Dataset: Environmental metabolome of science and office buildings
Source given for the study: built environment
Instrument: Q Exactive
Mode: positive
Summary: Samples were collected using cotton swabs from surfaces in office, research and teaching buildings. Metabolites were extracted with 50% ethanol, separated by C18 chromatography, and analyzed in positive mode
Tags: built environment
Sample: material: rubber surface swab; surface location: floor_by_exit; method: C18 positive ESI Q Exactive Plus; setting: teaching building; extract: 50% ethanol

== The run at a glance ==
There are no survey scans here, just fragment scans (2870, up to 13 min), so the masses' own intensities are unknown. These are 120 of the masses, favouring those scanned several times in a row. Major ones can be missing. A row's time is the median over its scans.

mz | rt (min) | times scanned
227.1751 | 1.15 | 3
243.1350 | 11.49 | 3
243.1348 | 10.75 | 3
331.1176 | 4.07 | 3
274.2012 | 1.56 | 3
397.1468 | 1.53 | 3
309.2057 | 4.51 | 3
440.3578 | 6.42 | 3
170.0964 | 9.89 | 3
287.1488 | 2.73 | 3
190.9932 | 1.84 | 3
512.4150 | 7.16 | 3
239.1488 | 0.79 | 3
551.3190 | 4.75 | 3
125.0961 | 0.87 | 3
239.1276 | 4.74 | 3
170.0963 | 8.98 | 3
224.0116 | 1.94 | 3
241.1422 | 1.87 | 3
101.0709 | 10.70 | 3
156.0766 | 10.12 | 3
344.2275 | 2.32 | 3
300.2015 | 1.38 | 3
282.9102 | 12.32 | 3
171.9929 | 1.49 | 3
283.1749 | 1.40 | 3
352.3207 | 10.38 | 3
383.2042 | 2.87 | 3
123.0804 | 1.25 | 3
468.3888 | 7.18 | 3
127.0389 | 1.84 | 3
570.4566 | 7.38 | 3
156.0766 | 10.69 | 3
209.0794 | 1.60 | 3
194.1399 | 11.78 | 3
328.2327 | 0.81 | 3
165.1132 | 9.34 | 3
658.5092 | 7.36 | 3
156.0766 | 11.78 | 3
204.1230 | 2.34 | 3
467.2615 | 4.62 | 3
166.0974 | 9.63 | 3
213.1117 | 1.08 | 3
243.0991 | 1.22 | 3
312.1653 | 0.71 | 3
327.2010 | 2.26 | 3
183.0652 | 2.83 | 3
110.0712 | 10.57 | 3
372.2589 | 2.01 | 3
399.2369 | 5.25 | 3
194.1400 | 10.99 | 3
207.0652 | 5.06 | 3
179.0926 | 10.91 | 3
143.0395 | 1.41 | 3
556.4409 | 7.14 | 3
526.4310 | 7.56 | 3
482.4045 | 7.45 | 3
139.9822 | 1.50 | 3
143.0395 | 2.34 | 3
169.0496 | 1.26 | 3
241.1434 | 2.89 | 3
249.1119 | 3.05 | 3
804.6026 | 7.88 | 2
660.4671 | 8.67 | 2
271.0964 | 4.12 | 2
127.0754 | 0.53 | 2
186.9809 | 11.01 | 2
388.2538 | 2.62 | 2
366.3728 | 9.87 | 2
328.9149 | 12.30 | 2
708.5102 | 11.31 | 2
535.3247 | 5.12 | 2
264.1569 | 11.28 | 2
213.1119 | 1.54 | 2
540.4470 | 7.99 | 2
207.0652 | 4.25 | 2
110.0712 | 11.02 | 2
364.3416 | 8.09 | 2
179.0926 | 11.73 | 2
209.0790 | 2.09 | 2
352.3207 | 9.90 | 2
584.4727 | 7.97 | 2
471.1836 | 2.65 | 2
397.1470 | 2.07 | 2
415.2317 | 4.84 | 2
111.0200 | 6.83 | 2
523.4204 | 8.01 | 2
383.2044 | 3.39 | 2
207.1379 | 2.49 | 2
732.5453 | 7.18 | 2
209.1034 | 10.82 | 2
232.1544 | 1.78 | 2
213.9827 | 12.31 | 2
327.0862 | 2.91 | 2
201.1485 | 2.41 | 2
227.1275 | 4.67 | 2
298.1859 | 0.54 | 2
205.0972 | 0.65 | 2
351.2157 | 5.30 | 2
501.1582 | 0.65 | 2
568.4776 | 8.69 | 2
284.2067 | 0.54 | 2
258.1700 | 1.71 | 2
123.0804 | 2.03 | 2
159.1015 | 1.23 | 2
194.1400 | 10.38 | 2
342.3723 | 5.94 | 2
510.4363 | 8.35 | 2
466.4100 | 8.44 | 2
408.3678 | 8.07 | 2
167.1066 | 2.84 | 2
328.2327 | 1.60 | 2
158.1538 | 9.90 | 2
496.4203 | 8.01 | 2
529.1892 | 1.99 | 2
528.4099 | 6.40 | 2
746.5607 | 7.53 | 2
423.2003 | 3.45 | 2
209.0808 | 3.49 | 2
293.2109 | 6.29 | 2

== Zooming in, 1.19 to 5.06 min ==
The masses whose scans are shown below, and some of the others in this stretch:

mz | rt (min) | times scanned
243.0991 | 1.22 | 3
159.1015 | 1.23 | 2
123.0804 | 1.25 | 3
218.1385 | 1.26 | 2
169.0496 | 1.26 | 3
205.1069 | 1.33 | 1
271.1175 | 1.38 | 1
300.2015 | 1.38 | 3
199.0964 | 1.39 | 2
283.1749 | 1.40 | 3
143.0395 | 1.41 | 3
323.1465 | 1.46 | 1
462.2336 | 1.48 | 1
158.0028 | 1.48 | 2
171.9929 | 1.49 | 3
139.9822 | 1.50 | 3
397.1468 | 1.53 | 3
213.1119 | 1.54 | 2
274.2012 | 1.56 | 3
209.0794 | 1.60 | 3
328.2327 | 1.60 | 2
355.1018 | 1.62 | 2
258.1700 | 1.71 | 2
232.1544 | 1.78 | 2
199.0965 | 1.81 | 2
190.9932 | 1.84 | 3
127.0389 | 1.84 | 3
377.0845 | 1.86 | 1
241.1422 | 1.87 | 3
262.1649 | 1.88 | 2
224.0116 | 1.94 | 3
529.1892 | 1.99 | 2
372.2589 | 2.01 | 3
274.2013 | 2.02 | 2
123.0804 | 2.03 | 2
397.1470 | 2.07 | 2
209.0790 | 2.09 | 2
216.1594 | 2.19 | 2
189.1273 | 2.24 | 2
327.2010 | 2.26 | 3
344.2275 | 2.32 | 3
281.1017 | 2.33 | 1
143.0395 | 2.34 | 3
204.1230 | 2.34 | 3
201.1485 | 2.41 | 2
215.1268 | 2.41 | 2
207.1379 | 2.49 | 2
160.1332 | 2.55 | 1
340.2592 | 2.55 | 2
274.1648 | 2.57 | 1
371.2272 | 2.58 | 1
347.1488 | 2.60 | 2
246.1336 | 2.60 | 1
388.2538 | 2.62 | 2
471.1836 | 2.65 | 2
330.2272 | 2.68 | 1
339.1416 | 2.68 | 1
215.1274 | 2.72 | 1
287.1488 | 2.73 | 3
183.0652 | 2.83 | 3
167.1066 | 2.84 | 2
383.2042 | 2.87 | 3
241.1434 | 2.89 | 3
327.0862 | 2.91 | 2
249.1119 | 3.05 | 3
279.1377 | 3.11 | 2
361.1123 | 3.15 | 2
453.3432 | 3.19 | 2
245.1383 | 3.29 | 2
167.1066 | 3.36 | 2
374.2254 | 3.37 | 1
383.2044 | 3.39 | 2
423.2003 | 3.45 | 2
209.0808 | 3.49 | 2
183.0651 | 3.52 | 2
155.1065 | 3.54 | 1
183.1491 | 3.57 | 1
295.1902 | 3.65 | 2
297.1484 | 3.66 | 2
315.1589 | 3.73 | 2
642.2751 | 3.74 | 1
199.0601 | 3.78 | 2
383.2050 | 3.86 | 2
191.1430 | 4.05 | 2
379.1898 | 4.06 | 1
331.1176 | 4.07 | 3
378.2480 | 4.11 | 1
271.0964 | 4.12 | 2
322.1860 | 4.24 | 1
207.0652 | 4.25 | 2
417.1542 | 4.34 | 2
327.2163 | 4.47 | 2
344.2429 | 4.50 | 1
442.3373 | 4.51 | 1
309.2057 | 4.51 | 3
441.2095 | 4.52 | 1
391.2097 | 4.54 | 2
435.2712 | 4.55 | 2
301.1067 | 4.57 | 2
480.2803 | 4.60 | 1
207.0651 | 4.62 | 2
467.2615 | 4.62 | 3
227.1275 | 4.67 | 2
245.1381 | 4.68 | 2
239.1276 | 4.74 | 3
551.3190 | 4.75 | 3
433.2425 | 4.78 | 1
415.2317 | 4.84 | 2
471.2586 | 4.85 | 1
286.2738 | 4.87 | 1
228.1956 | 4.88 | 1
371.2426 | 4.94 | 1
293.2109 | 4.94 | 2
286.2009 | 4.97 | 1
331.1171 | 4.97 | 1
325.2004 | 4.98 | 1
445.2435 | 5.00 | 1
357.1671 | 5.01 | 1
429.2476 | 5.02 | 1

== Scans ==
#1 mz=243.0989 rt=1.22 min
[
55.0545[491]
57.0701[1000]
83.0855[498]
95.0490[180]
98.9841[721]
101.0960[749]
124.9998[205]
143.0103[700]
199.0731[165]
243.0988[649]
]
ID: [M+H]+ of C8H19O6P; best candidate, uncertain: 2-butoxyethyl 2-hydroxyethyl hydrogen phosphate, CCCCOCCOP(=O)(O)OCCO. Estimated probability 0.70. Likely class: Organic phosphoric acids and derivatives.
Chance of each structure for C8H19O6P [M+H]+:
  2-butoxyethyl 2-hydroxyethyl hydrogen phosphate, CCCCOCCOP(=O)(O)OCCO 70%
  2-(2-butoxyethoxy)ethyl dihydrogen phosphate, CCCCOCCOCCOP(=O)(O)O 5%
  something else 25%
Peak formulas, by exact mass:
  243.0988 precursor
  199.0731 C6H16O5P+ (C2H4O lost)
  143.0103 C2H8O5P+
  124.9998 C2H6O4P+
  101.0960 C6H13O+
  98.9841 H4O4P+
  95.0490 C6H7O+
  83.0855 C6H11+
  57.0701 C4H9+
  55.0545 C4H7+

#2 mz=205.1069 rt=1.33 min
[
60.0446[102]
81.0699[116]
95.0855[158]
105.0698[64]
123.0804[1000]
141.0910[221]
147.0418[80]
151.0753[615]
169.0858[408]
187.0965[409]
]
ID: Likely formula C9H16O5 ([M+H]+, ion C9H17O5+). Estimated probability 0.99.
Peak formulas, by exact mass:
  187.0965 C9H15O4+ (H2O lost)
  169.0858 C9H13O3+ (2 H2O lost)
  151.0753 C9H11O2+ (3 H2O lost)
  141.0910 C8H13O2+ (CH2O2 + H2O lost)
  123.0804 C8H11O+
  105.0698 C8H9+
  95.0855 C7H11+
  81.0699 C6H9+

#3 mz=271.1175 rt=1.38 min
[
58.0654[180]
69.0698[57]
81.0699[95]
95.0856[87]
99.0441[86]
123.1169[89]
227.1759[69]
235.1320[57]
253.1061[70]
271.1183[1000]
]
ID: Likely formula C13H18O6 ([M+H]+, ion C13H19O6+). This scan alone may not settle the call. Estimated probability 0.84.
Peak formulas, by exact mass:
  271.1183 precursor
  253.1061 C13H17O5+ (H2O lost)
  123.1169 C9H15+
  99.0441 C5H7O2+
  95.0856 C7H11+
  81.0699 C6H9+
  69.0698 C5H9+

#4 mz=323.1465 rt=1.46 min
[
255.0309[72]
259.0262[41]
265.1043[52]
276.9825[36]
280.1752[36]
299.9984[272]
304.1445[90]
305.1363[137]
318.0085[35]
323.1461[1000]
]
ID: Likely formula C15H24O6 ([M+Na]+, ion C15H24NaO6+).

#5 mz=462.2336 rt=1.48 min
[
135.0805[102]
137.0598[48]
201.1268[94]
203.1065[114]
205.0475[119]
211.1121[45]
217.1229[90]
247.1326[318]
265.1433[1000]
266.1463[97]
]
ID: Likely formula C21H32O10 ([M+NH4]+, ion C21H36NO10+). Estimated probability 0.97. Likely class: Prenol lipids.
Chance of each structure for C21H32O10 [M+NH4]+:
  dihydrophaseic acid 4-O-glucoside, CC(C=CC1(O)C2(C)COC1(C)CC(OC1OC(CO)C(O)C(O)C1O)C2)=CC(=O)O 27%
  CC1C2(OC3OC(CO)C(O)C(O)C3O)CC34CC(=O)OC3(CC(O)C4C)C1(C)CO2 5%
  something else 68%
Peak formulas, by exact mass:
  265.1433 C15H21O4+
  247.1326 C15H19O3+
  217.1229 C14H17O2+
  211.1121 C15H15O+
  203.1065 C13H15O2+
  201.1268 C14H17O+
  137.0598 C8H9O2+
  135.0805 C9H11O+

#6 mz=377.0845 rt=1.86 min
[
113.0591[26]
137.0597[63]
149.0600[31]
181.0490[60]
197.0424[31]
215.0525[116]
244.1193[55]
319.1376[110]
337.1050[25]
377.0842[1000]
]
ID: Chlorogenic Acid, O=C(C=Cc1ccc(O)c(O)c1)OC1CC(O)(C(=O)O)CC(O)C1O or a close isomer (C16H18O9, [M+Na]+). Estimated probability 0.97.
Chance of each structure for C16H18O9 [M+Na]+:
  Chlorogenic Acid, O=C(C=Cc1ccc(O)c(O)c1)OC1CC(O)(C(=O)O)CC(O)C1O 48%
  Cryptochlorogenic acid, O=C(C=Cc1ccc(O)c(O)c1)OC1C(O)CC(O)(C(=O)O)CC1O 18%
  O=C(C=Cc1ccc(O)c(O)c1)OC1CC(O)C(C(=O)O)C(O)C1O 4%
  O=C(C=Cc1cc(O)cc(O)c1)OC1CC(O)(C(=O)O)CC(O)C1O 4%
  something else 26%
Peak formulas, by exact mass:
  377.0842 precursor
  215.0525 C7H12NaO6+
  197.0424 C7H10NaO5+
  181.0490 C9H9O4+
  149.0600 C9H9O2+
  137.0597 C8H9O2+
  113.0591 C6H9O2+

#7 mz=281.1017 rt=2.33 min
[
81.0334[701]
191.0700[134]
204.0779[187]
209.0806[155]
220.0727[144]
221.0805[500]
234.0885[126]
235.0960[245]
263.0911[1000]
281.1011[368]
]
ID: Ion formula C14H17O6+; adduct and structure open. Estimated probability 0.99.
Peak formulas, by exact mass:
  281.1011 precursor
  263.0911 C14H15O5+ (H2O lost)
  235.0960 C13H15O4+ (CH2O2 lost)
  234.0885 C13H14O4+•
  221.0805 C12H13O4+ (C2H4O2 lost)
  220.0727 C12H12O4+•
  209.0806 C11H13O4+ (C3H4O2 lost)
  204.0779 C12H12O3+•
  191.0700 C11H11O3+ (C3H6O3 lost)
  81.0334 C5H5O+

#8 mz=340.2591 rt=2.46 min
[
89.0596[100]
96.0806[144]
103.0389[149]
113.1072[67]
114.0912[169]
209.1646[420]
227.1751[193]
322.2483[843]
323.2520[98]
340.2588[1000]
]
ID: Ion formula C18H34N3O3+; adduct and structure open. Estimated probability 0.92.
Peak formulas, by exact mass:
  340.2588 precursor
  322.2483 C18H32N3O2+ (H2O lost)
  227.1751 C12H23N2O2+
  209.1646 C12H21N2O+
  114.0912 C6H12NO+
  113.1072 C6H13N2+
  103.0389 C4H7O3+
  96.0806 C6H10N+

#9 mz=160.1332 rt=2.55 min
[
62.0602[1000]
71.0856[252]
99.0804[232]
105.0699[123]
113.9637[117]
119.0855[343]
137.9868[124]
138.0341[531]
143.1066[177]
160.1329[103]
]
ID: Ion formula C8H18NO2+; adduct and structure open. Estimated probability 1.00.
Peak formulas, by exact mass:
  160.1329 precursor
  143.1066 C8H15O2+ (NH3 lost)
  99.0804 C6H11O+ (C2H7NO lost)
  71.0856 C5H11+ (C3H7NO2 lost)
  62.0602 C2H8NO+ (C6H10O lost)

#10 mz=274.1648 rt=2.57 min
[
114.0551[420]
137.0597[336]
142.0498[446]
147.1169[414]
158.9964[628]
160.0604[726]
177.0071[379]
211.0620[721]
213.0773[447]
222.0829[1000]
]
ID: Ion formula C13H24NO5+; adduct and structure open. Estimated probability 0.93.
Peak formulas, by exact mass:
  160.0604 C6H10NO4+
  147.1169 C11H15+
  137.0597 C8H9O2+

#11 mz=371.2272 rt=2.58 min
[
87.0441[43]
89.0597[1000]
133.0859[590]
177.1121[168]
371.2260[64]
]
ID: Ion formula C16H35O9+; adduct and structure open. Estimated probability 0.99. Likely class: Organooxygen compounds.
Peak formulas, by exact mass:
  371.2260 precursor
  177.1121 C8H17O4+
  133.0859 C6H13O3+
  89.0597 C4H9O2+
  87.0441 C4H7O2+

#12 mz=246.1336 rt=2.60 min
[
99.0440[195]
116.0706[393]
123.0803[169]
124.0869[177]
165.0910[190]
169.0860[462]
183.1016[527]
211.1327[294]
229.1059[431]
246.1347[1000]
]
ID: Ion formula C11H20NO5+; adduct and structure open. Estimated probability 0.99.
Peak formulas, by exact mass:
  246.1347 precursor
  183.1016 C10H15O3+ (CH5NO2 lost)
  169.0860 C9H13O3+ (C2H7NO2 lost)
  165.0910 C10H13O2+
  123.0803 C8H11O+
  99.0440 C5H7O2+

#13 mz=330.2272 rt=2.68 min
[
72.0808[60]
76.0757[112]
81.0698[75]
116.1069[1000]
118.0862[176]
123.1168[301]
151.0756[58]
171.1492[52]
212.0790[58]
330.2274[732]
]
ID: Likely formula C17H31NO5 ([M+H]+, ion C17H32NO5+). Estimated probability 0.91.
Chance of each structure for C17H31NO5 [M+H]+:
  COCCN1C(C)(C)CC(OC(=O)CCCC(=O)O)CC1(C)C (in silico) 9%
  COCCN1C(C)(C)CC(OC(=O)CCC(=O)OC)CC1(C)C (in silico) 6%
  something else 85%
Peak formulas, by exact mass:
  330.2274 precursor
  151.0756 C9H11O2+
  123.1168 C9H15+
  118.0862 C5H12NO2+
  116.1069 C6H14NO+
  81.0698 C6H9+
  76.0757 C3H10NO+
  72.0808 C4H10N+

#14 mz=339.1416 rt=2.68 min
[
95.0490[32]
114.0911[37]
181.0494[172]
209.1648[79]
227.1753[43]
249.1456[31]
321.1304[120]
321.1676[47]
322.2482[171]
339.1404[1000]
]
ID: Likely formula C15H24O7 ([M+Na]+, ion C15H24NaO7+). Estimated probability 0.84.
Peak formulas, by exact mass:
  339.1404 precursor
  321.1304 C15H22NaO6+ (H2O lost)
  249.1456 C13H22NaO3+ (C2H2O4 lost)
  181.0494 C9H9O4+
  95.0490 C6H7O+

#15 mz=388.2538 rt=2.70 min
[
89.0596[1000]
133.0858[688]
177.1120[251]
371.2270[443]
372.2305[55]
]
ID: [M+NH4]+ of C16H34O9: Octaethylene glycol, OCCOCCOCCOCCOCCOCCOCCOCCO. Estimated probability 0.91. Likely class: Organooxygen compounds.
Chance of each structure for C16H34O9 [M+NH4]+:
  Octaethylene glycol, OCCOCCOCCOCCOCCOCCOCCOCCO 91%
  something else 9%
Peak formulas, by exact mass:
  371.2270 C16H35O9+ (NH3 lost)
  177.1120 C8H17O4+ (piece *CCOCCOCCOCCO)
  133.0858 C6H13O3+ (piece *CCOCCOCCO)
  89.0596 C4H9O2+ (piece *CCOCCO)

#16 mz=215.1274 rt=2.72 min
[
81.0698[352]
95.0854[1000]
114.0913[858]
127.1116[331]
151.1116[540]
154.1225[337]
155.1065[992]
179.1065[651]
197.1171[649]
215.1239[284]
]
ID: Ion formula C11H19O4+; adduct and structure open. Possibly formed in the source. Estimated probability 1.00.
Peak formulas, by exact mass:
  197.1171 C11H17O3+ (H2O lost)
  179.1065 C11H15O2+ (2 H2O lost)
  155.1065 C9H15O2+ (C2H4O2 lost)
  151.1116 C10H15O+ (CH2O2 + H2O lost)
  127.1116 C8H15O+ (C3H4O3 lost)
  95.0854 C7H11+
  81.0698 C6H9+

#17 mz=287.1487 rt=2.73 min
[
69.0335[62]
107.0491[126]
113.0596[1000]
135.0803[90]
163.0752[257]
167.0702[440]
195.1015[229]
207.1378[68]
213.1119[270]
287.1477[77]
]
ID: Ion formula probably C14H23O6+. Estimated probability 0.64.
Chance of each structure for C14H22O6 [M+H]+:
  C=C(C)C(=O)OCCOCCOCCOC(=O)C(=C)C 11%
  something else 89%
Peak formulas, by exact mass:
  287.1477 precursor
  213.1119 C11H17O4+ (C3H6O2 lost)
  207.1378 C13H19O2+ (CH4O4 lost)
  195.1015 C11H15O3+ (C3H8O3 lost)
  167.0702 C9H11O3+
  135.0803 C9H11O+
  113.0596 C6H9O2+
  107.0491 C7H7O+
  69.0335 C4H5O+

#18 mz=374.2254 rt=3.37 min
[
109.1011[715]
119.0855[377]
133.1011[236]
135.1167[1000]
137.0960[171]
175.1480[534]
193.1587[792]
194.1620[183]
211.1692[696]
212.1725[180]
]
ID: Tentatively CC1=C(CCC(C)OC2OC(CO)C(O)C(O)C2O)C(C)(C)CC(=O)C1 or a related isomer (C19H32O7, [M+H]+). What was isolated is the M+1 isotope of that ion. Estimated probability 0.55.

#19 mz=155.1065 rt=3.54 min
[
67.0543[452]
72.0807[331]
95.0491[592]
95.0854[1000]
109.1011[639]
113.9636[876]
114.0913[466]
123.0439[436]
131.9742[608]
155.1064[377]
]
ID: Likely formula C9H14O2 ([M+H]+, ion C9H15O2+). Estimated probability 0.81.
Chance of each structure for C9H14O2 [M+H]+:
  4-Oxo-2-nonenal, CCCCCC(=O)C=CC=O 6%
  5-pentyl-3H-furan-2-one, CCCCCC1=CCC(=O)O1 6%
  2-propan-2-ylcyclohexane-1,4-dione, CC(C)C1CC(=O)CCC1=O 3%
  something else 85%
Peak formulas, by exact mass:
  155.1064 precursor
  109.1011 C8H13+ (CH2O2 lost)
  95.0854 C7H11+ (C2H4O2 lost)
  95.0491 C6H7O+ (C3H8O lost)
  67.0543 C5H7+ (C4H8O2 lost)

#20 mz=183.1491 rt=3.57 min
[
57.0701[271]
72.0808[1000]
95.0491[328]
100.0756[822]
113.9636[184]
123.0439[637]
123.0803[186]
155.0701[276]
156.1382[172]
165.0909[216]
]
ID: Likely formula C10H18N2O ([M+H]+, ion C10H19N2O+). This scan alone may not settle the call. Estimated probability 0.92.
Peak formulas, by exact mass:
  156.1382 C9H18NO+ (HCN lost)
  123.0803 C8H11O+ (C2H8N2 lost)
  100.0756 C5H10NO+ (C5H9N lost)
  95.0491 C6H7O+ (C4H12N2 lost)
  72.0808 C4H10N+
  57.0701 C4H9+

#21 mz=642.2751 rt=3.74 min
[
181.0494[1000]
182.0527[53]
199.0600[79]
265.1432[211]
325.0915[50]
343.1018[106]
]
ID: Tentatively COc1cc(C(=O)OCC2OC(OC3CC4(C)COC(C)(C3)C4(O)C=CC(C)=CC(=O)O)C(O)C(O)C2O)cc(OC)c1O or a related isomer (C30H40O14, [M+NH4]+). Estimated probability 0.57.
Peak formulas, by exact mass:
  343.1018 C15H19O9+
  325.0915 C15H17O8+
  265.1432 C15H21O4+
  199.0600 C9H11O5+
  181.0494 C9H9O4+

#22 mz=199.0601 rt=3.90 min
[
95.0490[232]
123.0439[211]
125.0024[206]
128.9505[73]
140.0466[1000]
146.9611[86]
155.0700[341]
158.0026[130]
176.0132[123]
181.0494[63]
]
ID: Tentatively Syringic acid, COc1cc(C(=O)O)cc(OC)c1O or a related isomer (C9H10O5, [M+H]+). Estimated probability 0.52. Likely class: Benzene and substituted derivatives.
Chance of each structure for C9H10O5 [M+H]+:
  Syringic acid, COc1cc(C(=O)O)cc(OC)c1O 40%
  3-Hydroxy-4,5-dimethoxybenzoic acid, COc1cc(C(=O)O)cc(O)c1OC 18%
  something else 42%
Peak formulas, by exact mass:
  181.0494 C9H9O4+ (H2O lost)
  155.0700 C8H11O3+ (CO2 lost)
  140.0466 C7H8O3+•
  123.0439 C7H7O2+ (C2H4O3 lost)
  95.0490 C6H7O+

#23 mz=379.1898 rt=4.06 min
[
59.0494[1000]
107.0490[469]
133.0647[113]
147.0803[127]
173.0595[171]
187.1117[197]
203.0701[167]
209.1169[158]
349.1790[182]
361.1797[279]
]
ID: Likely formula C24H26O4 ([M+H]+, ion C24H27O4+). Estimated probability 0.73.
Chance of each structure for C24H26O4 [M+H]+:
  Estrofurate, CC(=O)Oc1ccc2c(c1)CC=C1C2CCC2(C)C1CCC2(O)c1ccoc1 12%
  something else 88%
Peak formulas, by exact mass:
  361.1797 C24H25O3+ (H2O lost)
  349.1790 C23H25O3+ (CH2O lost)
  209.1169 C12H17O3+
  203.0701 C12H11O3+
  187.1117 C13H15O+
  173.0595 C11H9O2+
  147.0803 C10H11O+
  133.0647 C9H9O+
  107.0490 C7H7O+
  59.0494 C3H7O+

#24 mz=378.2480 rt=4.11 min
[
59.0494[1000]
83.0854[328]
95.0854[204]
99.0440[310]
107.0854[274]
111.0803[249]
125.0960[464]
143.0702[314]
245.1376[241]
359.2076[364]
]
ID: Likely formula C18H32O7 ([M+NH4]+, ion C18H36NO7+). Estimated probability 0.85.
Peak formulas, by exact mass:
  245.1376 C12H21O5+
  143.0702 C7H11O3+
  125.0960 C8H13O+
  111.0803 C7H11O+
  107.0854 C8H11+
  99.0440 C5H7O2+
  95.0854 C7H11+
  83.0854 C6H11+
  59.0494 C3H7O+

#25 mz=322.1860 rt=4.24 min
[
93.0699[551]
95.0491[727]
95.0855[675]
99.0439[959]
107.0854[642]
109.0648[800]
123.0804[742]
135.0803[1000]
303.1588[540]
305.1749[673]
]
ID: Likely formula C14H24O7 ([M+NH4]+, ion C14H28NO7+). This scan alone may not settle the call. Estimated probability 0.78.
Peak formulas, by exact mass:
  135.0803 C9H11O+
  123.0804 C8H11O+
  109.0648 C7H9O+
  107.0854 C8H11+
  99.0439 C5H7O2+
  95.0855 C7H11+
  95.0491 C6H7O+
  93.0699 C7H9+

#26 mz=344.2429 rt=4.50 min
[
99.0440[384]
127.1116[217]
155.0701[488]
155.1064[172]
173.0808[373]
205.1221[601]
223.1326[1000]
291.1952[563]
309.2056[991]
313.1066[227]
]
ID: Likely formula C18H30O5 ([M+NH4]+, ion C18H34NO5+). Estimated probability 0.90.
Peak formulas, by exact mass:
  309.2056 C18H29O4+ (H2O + NH3 lost)
  291.1952 C18H27O3+ (2 H2O + NH3 lost)
  173.0808 C8H13O4+
  155.1064 C9H15O2+
  155.0701 C8H11O3+
  127.1116 C8H15O+
  99.0440 C5H7O2+

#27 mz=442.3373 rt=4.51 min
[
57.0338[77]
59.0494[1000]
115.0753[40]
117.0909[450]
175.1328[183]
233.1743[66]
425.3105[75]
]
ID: [M+NH4]+ of C21H44O8, probably PPG (7), CC(O)COC(C)COC(C)COC(C)COC(C)COC(C)COC(C)CO. Estimated probability 0.71. Likely class: Organooxygen compounds.
Chance of each structure for C21H44O8 [M+NH4]+:
  PPG (7), CC(O)COC(C)COC(C)COC(C)COC(C)COC(C)COC(C)CO 71%
  CC(O)COCC(C)OCC(C)OCC(C)OCC(C)OCC(C)OCC(C)O 5%
  something else 24%
Peak formulas, by exact mass:
  425.3105 C21H45O8+ (NH3 lost)
  233.1743 C12H25O4+
  175.1328 C9H19O3+
  117.0909 C6H13O2+
  115.0753 C6H11O2+
  59.0494 C3H7O+
  57.0338 C3H5O+

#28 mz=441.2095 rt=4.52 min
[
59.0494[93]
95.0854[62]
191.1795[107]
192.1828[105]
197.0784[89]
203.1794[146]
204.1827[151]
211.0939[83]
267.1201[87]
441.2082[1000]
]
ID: Likely formula C20H34O9 ([M+Na]+, ion C20H34NaO9+). This scan alone may not settle the call. Estimated probability 0.91.
Peak formulas, by exact mass:
  441.2082 precursor
  267.1201 C12H20NaO5+
  211.0939 C9H16NaO4+
  203.1794 C15H23+
  197.0784 C8H14NaO4+
  191.1795 C14H23+
  95.0854 C7H11+
  59.0494 C3H7O+

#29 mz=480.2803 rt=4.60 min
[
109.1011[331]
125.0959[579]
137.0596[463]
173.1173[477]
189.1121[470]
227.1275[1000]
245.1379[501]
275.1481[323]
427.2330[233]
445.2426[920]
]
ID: Ion formula probably C22H42NO10+.
Peak formulas, by exact mass:
  445.2426 C22H37O9+ (H2O + NH3 lost)
  427.2330 C22H35O8+ (2 H2O + NH3 lost)
  275.1481 C13H23O6+
  245.1379 C12H21O5+
  227.1275 C12H19O4+
  189.1121 C9H17O4+
  173.1173 C9H17O3+
  137.0596 C8H9O2+
  125.0959 C8H13O+
  109.1011 C8H13+

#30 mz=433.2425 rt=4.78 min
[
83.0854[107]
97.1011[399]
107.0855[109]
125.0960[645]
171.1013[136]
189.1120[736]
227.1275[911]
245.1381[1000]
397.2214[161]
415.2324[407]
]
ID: Ion formula probably C21H37O9+.
Peak formulas, by exact mass:
  415.2324 C21H35O8+ (H2O lost)
  397.2214 C21H33O7+ (2 H2O lost)
  245.1381 C12H21O5+
  227.1275 C12H19O4+
  189.1120 C9H17O4+
  171.1013 C9H15O3+
  125.0960 C8H13O+
  107.0855 C8H11+
  97.1011 C7H13+
  83.0854 C6H11+

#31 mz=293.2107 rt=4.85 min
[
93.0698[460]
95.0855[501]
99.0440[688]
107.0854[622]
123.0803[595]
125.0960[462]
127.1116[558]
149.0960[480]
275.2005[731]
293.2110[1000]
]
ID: Ion formula C18H29O3+; adduct and structure open. Estimated probability 1.00.
Peak formulas, by exact mass:
  293.2110 precursor
  275.2005 C18H27O2+ (H2O lost)
  149.0960 C10H13O+
  127.1116 C8H15O+
  125.0960 C8H13O+
  123.0803 C8H11O+
  107.0854 C8H11+
  99.0440 C5H7O2+
  95.0855 C7H11+
  93.0698 C7H9+

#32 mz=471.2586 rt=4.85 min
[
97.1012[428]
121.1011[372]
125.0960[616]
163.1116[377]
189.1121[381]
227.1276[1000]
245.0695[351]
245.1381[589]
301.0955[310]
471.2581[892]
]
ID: Ion formula C24H39O9+; adduct and structure open. Estimated probability 0.96.
Peak formulas, by exact mass:
  471.2581 precursor
  245.1381 C12H21O5+
  227.1276 C12H19O4+
  189.1121 C9H17O4+
  163.1116 C11H15O+
  125.0960 C8H13O+
  121.1011 C9H13+
  97.1012 C7H13+

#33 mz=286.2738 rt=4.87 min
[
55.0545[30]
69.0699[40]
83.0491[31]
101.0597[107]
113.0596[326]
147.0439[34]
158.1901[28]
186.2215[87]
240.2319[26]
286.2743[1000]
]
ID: Ion formula C17H36NO2+; adduct and structure open. Estimated probability 0.99.
Chance of each structure for C17H36NO2 [M]+:
  CCCCCCCCCC[N+](C)(C)CCCCC(=O)O (in silico) 11%
  something else 89%
Peak formulas, by exact mass:
  286.2743 precursor
  240.2319 C15H30NO+ (C2H6O lost)
  186.2215 C12H28N+
  158.1901 C10H24N+
  113.0596 C6H9O2+
  101.0597 C5H9O2+
  83.0491 C5H7O+
  69.0699 C5H9+
  55.0545 C4H7+

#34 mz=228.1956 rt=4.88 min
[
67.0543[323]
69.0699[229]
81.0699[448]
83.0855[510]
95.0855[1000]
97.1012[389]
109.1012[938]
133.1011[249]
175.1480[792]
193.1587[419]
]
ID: Ion formula C13H26NO2+; adduct and structure open. Estimated probability 1.00. Likely class: Fatty Acyls.
Peak formulas, by exact mass:
  193.1587 C13H21O+ (H2O + NH3 lost)
  175.1480 C13H19+ (2 H2O + NH3 lost)
  133.1011 C10H13+
  109.1012 C8H13+
  97.1012 C7H13+
  95.0855 C7H11+
  83.0855 C6H11+
  81.0699 C6H9+
  69.0699 C5H9+
  67.0543 C5H7+

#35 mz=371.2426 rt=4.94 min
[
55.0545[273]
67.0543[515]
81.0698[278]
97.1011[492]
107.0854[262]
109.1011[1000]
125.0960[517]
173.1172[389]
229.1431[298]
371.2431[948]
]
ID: Likely formula C20H34O6 ([M+H]+, ion C20H35O6+). Estimated probability 0.81.
Peak formulas, by exact mass:
  371.2431 precursor
  229.1431 C12H21O4+
  173.1172 C9H17O3+
  125.0960 C8H13O+
  109.1011 C8H13+
  107.0854 C8H11+
  97.1011 C7H13+
  81.0698 C6H9+
  67.0543 C5H7+
  55.0545 C4H7+

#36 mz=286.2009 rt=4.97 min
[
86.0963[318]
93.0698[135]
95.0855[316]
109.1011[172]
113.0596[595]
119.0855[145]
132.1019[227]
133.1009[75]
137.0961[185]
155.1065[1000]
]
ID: Ion formula C15H28NO4+; adduct and structure open. Estimated probability 0.99. Likely class: Carboxylic acids and derivatives.
Peak formulas, by exact mass:
  155.1065 C9H15O2+
  137.0961 C9H13O+
  133.1009 C10H13+
  132.1019 C6H14NO2+
  119.0855 C9H11+
  113.0596 C6H9O2+
  109.1011 C8H13+
  95.0855 C7H11+
  93.0698 C7H9+
  86.0963 C5H12N+

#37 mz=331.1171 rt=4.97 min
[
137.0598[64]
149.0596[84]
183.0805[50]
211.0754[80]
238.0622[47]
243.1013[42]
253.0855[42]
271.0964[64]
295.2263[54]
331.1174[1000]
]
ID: Likely formula C18H18O6 ([M+H]+, ion C18H19O6+). Estimated probability 0.81.
Chance of each structure for C18H18O6 [M+H]+:
  COc1cc(C(C=O)=Cc2cc(OC)c(O)c(OC)c2)ccc1O (in silico) 8%
  Dehydrodiveratraldehyde, COc1cc(C=O)cc(-c2cc(C=O)cc(OC)c2OC)c1OC 3%
  something else 89%
Peak formulas, by exact mass:
  331.1174 precursor
  271.0964 C16H15O4+ (C2H4O2 lost)
  253.0855 C16H13O3+ (C2H6O3 lost)
  243.1013 C15H15O3+ (C3H4O3 lost)
  238.0622 C15H10O3+•
  211.0754 C14H11O2+
  183.0805 C13H11O+
  149.0596 C9H9O2+
  137.0598 C8H9O2+

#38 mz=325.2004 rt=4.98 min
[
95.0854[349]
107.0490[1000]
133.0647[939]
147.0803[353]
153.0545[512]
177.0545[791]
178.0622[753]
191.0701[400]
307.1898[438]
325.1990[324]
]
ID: Ion formula C18H29O5+; adduct and structure open. Estimated probability 0.93.
Peak formulas, by exact mass:
  325.1990 precursor
  307.1898 C18H27O4+ (H2O lost)
  178.0622 C10H10O3+•
  177.0545 C10H9O3+
  153.0545 C8H9O3+
  147.0803 C10H11O+
  133.0647 C9H9O+
  107.0490 C7H7O+
  95.0854 C7H11+

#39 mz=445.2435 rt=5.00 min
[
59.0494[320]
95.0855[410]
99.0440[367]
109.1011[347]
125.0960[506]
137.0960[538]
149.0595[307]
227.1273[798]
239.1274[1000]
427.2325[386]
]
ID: Ion formula C22H37O9+; adduct and structure open. Estimated probability 0.90.
Peak formulas, by exact mass:
  427.2325 C22H35O8+ (H2O lost)
  239.1274 C13H19O4+
  227.1273 C12H19O4+
  149.0595 C9H9O2+
  137.0960 C9H13O+
  125.0960 C8H13O+
  109.1011 C8H13+
  99.0440 C5H7O2+
  95.0855 C7H11+
  59.0494 C3H7O+

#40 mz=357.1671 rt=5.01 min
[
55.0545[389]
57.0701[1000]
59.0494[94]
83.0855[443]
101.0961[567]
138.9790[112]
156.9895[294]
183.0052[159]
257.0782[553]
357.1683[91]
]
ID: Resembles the [M+H]+ spectrum of Bis(2-butoxyethyl) hydrogen phosphate (CCCCOCCOP(=O)(O)OCCOCCCC, m/z 299.1618); the precursor differs by +C2H2O2. 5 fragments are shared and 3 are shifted. That gives C14H29O8P ([M+H]+). The link is tentative.
Peak formulas, by exact mass:
  357.1683 precursor
  257.0782 C8H18O7P+
  156.9895 C2H6O6P+
  101.0961 C6H13O+
  83.0855 C6H11+
  59.0494 C3H7O+
  57.0701 C4H9+
  55.0545 C4H7+

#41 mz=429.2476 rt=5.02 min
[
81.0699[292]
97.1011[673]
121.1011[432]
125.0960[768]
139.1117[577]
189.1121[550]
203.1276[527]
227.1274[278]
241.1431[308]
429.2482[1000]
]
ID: Ion formula C22H37O8+; adduct and structure open. Estimated probability 0.98.
Peak formulas, by exact mass:
  429.2482 precursor
  241.1431 C13H21O4+
  227.1274 C12H19O4+
  203.1276 C10H19O4+
  189.1121 C9H17O4+
  139.1117 C9H15O+
  125.0960 C8H13O+
  121.1011 C9H13+
  97.1011 C7H13+
  81.0699 C6H9+

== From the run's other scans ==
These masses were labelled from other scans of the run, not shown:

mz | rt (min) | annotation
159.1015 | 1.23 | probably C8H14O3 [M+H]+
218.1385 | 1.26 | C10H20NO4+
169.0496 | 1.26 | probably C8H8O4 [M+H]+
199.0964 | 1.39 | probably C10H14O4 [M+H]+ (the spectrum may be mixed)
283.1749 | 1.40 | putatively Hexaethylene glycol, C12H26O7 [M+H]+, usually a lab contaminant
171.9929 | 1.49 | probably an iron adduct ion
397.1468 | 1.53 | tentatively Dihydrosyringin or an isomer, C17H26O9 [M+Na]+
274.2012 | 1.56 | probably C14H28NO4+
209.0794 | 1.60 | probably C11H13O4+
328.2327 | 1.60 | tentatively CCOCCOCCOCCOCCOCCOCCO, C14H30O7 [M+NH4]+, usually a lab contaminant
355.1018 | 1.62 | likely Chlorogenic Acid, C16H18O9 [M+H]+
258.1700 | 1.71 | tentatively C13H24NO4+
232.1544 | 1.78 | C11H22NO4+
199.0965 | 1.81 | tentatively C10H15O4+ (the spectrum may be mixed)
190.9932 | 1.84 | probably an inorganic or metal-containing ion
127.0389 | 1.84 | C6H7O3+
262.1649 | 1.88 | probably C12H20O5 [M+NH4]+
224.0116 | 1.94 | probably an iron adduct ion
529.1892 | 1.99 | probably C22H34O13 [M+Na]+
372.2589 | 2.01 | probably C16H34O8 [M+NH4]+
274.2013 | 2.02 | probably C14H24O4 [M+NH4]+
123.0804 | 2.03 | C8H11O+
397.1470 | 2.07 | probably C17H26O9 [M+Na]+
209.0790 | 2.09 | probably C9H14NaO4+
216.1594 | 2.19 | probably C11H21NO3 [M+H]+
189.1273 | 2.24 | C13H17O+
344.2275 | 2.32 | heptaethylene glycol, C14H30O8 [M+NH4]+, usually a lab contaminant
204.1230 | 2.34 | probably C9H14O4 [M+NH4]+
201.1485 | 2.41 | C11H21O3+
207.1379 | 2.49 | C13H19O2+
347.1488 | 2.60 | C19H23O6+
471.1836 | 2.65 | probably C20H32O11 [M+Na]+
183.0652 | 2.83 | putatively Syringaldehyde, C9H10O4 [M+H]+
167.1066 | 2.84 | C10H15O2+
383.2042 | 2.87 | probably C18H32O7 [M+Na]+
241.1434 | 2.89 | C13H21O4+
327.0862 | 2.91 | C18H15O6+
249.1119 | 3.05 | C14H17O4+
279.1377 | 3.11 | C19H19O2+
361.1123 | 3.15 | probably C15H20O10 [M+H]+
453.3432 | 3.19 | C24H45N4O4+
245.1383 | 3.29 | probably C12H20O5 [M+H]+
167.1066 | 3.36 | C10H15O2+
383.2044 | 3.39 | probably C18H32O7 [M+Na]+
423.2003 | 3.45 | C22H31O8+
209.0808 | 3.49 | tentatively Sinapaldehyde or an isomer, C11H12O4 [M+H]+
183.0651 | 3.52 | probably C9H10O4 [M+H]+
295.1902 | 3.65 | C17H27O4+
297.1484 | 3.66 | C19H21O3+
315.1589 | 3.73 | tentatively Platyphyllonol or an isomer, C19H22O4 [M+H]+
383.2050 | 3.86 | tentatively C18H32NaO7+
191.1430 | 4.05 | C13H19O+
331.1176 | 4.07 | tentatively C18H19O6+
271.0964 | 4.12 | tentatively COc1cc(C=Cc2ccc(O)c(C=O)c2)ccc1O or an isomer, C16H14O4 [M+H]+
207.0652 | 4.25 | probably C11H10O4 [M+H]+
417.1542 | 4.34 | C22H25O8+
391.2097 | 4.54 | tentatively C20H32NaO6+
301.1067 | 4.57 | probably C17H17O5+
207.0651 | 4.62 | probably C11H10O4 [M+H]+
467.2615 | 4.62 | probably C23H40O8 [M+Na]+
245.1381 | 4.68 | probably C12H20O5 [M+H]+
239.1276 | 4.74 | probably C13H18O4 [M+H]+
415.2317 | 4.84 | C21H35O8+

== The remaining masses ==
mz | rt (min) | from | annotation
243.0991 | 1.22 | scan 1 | tentatively 2-butoxyethyl 2-hydroxyethyl hydrogen phosphate, C8H19O6P [M+H]+, usually a lab contaminant
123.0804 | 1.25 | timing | probably [M+H-2H2O]+ of the molecule that gives 159.1015 (C8H14O3)
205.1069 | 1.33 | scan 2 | probably C9H16O5 [M+H]+
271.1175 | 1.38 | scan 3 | probably C13H18O6 [M+H]+
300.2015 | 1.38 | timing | probably [M+NH4]+ of the molecule that gives 283.1749 (putatively Hexaethylene glycol), usually a lab contaminant
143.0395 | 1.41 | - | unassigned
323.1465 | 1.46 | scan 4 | probably C15H24O6 [M+Na]+
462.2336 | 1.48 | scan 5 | probably C21H32O10 [M+NH4]+
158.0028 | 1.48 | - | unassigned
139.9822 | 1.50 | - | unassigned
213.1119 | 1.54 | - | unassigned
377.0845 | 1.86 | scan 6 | Chlorogenic Acid or an isomer, C16H18O9 [M+Na]+
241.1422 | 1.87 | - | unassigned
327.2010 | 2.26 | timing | probably [M+H]+ of the molecule that gives 344.2275 (heptaethylene glycol), usually a lab contaminant
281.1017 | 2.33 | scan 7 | C14H17O6+
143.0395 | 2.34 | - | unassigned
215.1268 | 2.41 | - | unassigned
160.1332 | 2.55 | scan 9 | C8H18NO2+
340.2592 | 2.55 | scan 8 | C18H34N3O3+
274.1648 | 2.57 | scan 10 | C13H24NO5+
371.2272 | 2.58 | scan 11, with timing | probably [M+H]+ of the molecule that gives 388.2538 (Octaethylene glycol), usually a lab contaminant
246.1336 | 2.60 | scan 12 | C11H20NO5+
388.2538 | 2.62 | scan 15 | Octaethylene glycol, C16H34O9 [M+NH4]+, usually a lab contaminant
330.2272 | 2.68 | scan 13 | probably C17H31NO5 [M+H]+
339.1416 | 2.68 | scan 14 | probably C15H24O7 [M+Na]+
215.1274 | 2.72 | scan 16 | C11H19O4+
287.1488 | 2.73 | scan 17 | tentatively C14H23O6+
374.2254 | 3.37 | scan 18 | perhaps an isotope peak of C19H33O7+
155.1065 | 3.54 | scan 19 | probably C9H14O2 [M+H]+
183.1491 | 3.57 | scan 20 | probably C10H18N2O [M+H]+
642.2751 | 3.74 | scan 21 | tentatively COc1cc(C(=O)OCC2OC(OC3CC4(C)COC(C)(C3)C4(O)C=CC(C)=CC(=O)O)C(O)C(O)C2O)cc(OC)c1O or an isomer, C30H40O14 [M+NH4]+
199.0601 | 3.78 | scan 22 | tentatively Syringic acid or an isomer, C9H10O5 [M+H]+
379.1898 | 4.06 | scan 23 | probably C24H26O4 [M+H]+
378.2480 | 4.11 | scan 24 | probably C18H32O7 [M+NH4]+
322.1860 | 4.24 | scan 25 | probably C14H24O7 [M+NH4]+
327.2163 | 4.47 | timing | probably [M+H]+ of the molecule that gives 344.2429 (C18H30O5)
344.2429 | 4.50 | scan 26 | probably C18H30O5 [M+NH4]+
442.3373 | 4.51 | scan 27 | likely PPG (7), C21H44O8 [M+NH4]+, usually a lab contaminant
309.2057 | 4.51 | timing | probably [M+H-H2O]+ of the molecule that gives 344.2429 (C18H30O5)
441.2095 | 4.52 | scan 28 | probably C20H34O9 [M+Na]+
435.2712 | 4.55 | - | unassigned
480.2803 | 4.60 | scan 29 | tentatively C22H42NO10+
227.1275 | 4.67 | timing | probably [M+H-H2O]+ of the molecule that gives 245.1381 (C12H20O5)
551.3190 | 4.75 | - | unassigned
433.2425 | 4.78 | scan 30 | tentatively C21H37O9+
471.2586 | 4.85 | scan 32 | C24H39O9+
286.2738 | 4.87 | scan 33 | C17H36NO2+
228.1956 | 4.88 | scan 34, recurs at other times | C13H26NO2+ (perhaps background, or a peak's tail)
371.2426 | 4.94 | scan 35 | probably C20H34O6 [M+H]+
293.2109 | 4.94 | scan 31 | C18H29O3+
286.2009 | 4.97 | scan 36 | C15H28NO4+
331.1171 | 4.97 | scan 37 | probably C18H18O6 [M+H]+
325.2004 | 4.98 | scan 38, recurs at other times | C18H29O5+ (perhaps background, or a peak's tail)
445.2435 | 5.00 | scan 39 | C22H37O9+
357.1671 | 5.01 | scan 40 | probably C14H29O8P [M+H]+
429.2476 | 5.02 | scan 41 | C22H37O8+

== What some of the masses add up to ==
- At 1.23 min, 2 masses probably come from one molecule, C8H14O3: 159.1015 [M+H]+ and 123.0804 [M+H-2H2O]+.
- At 1.40 min, 2 masses probably come from one molecule, putatively Hexaethylene glycol (C12H26O7), usually a lab contaminant: 283.1749 [M+H]+ and 300.2015 [M+NH4]+.
- At 2.32 min, 2 masses probably come from one molecule, heptaethylene glycol (C14H30O8), usually a lab contaminant: 344.2275 [M+NH4]+ and 327.2010 [M+H]+.
- At 2.62 min, 2 masses probably come from one molecule, Octaethylene glycol (C16H34O9), usually a lab contaminant: 388.2538 [M+NH4]+ and 371.2272 [M+H]+.
- At 4.50 min, 3 masses probably come from one molecule, C18H30O5: 344.2429 [M+NH4]+, 327.2163 [M+H]+ and 309.2057 [M+H-H2O]+.
- At 4.68 min, 2 masses probably come from one molecule, C12H20O5: 245.1381 [M+H]+ and 227.1275 [M+H-H2O]+.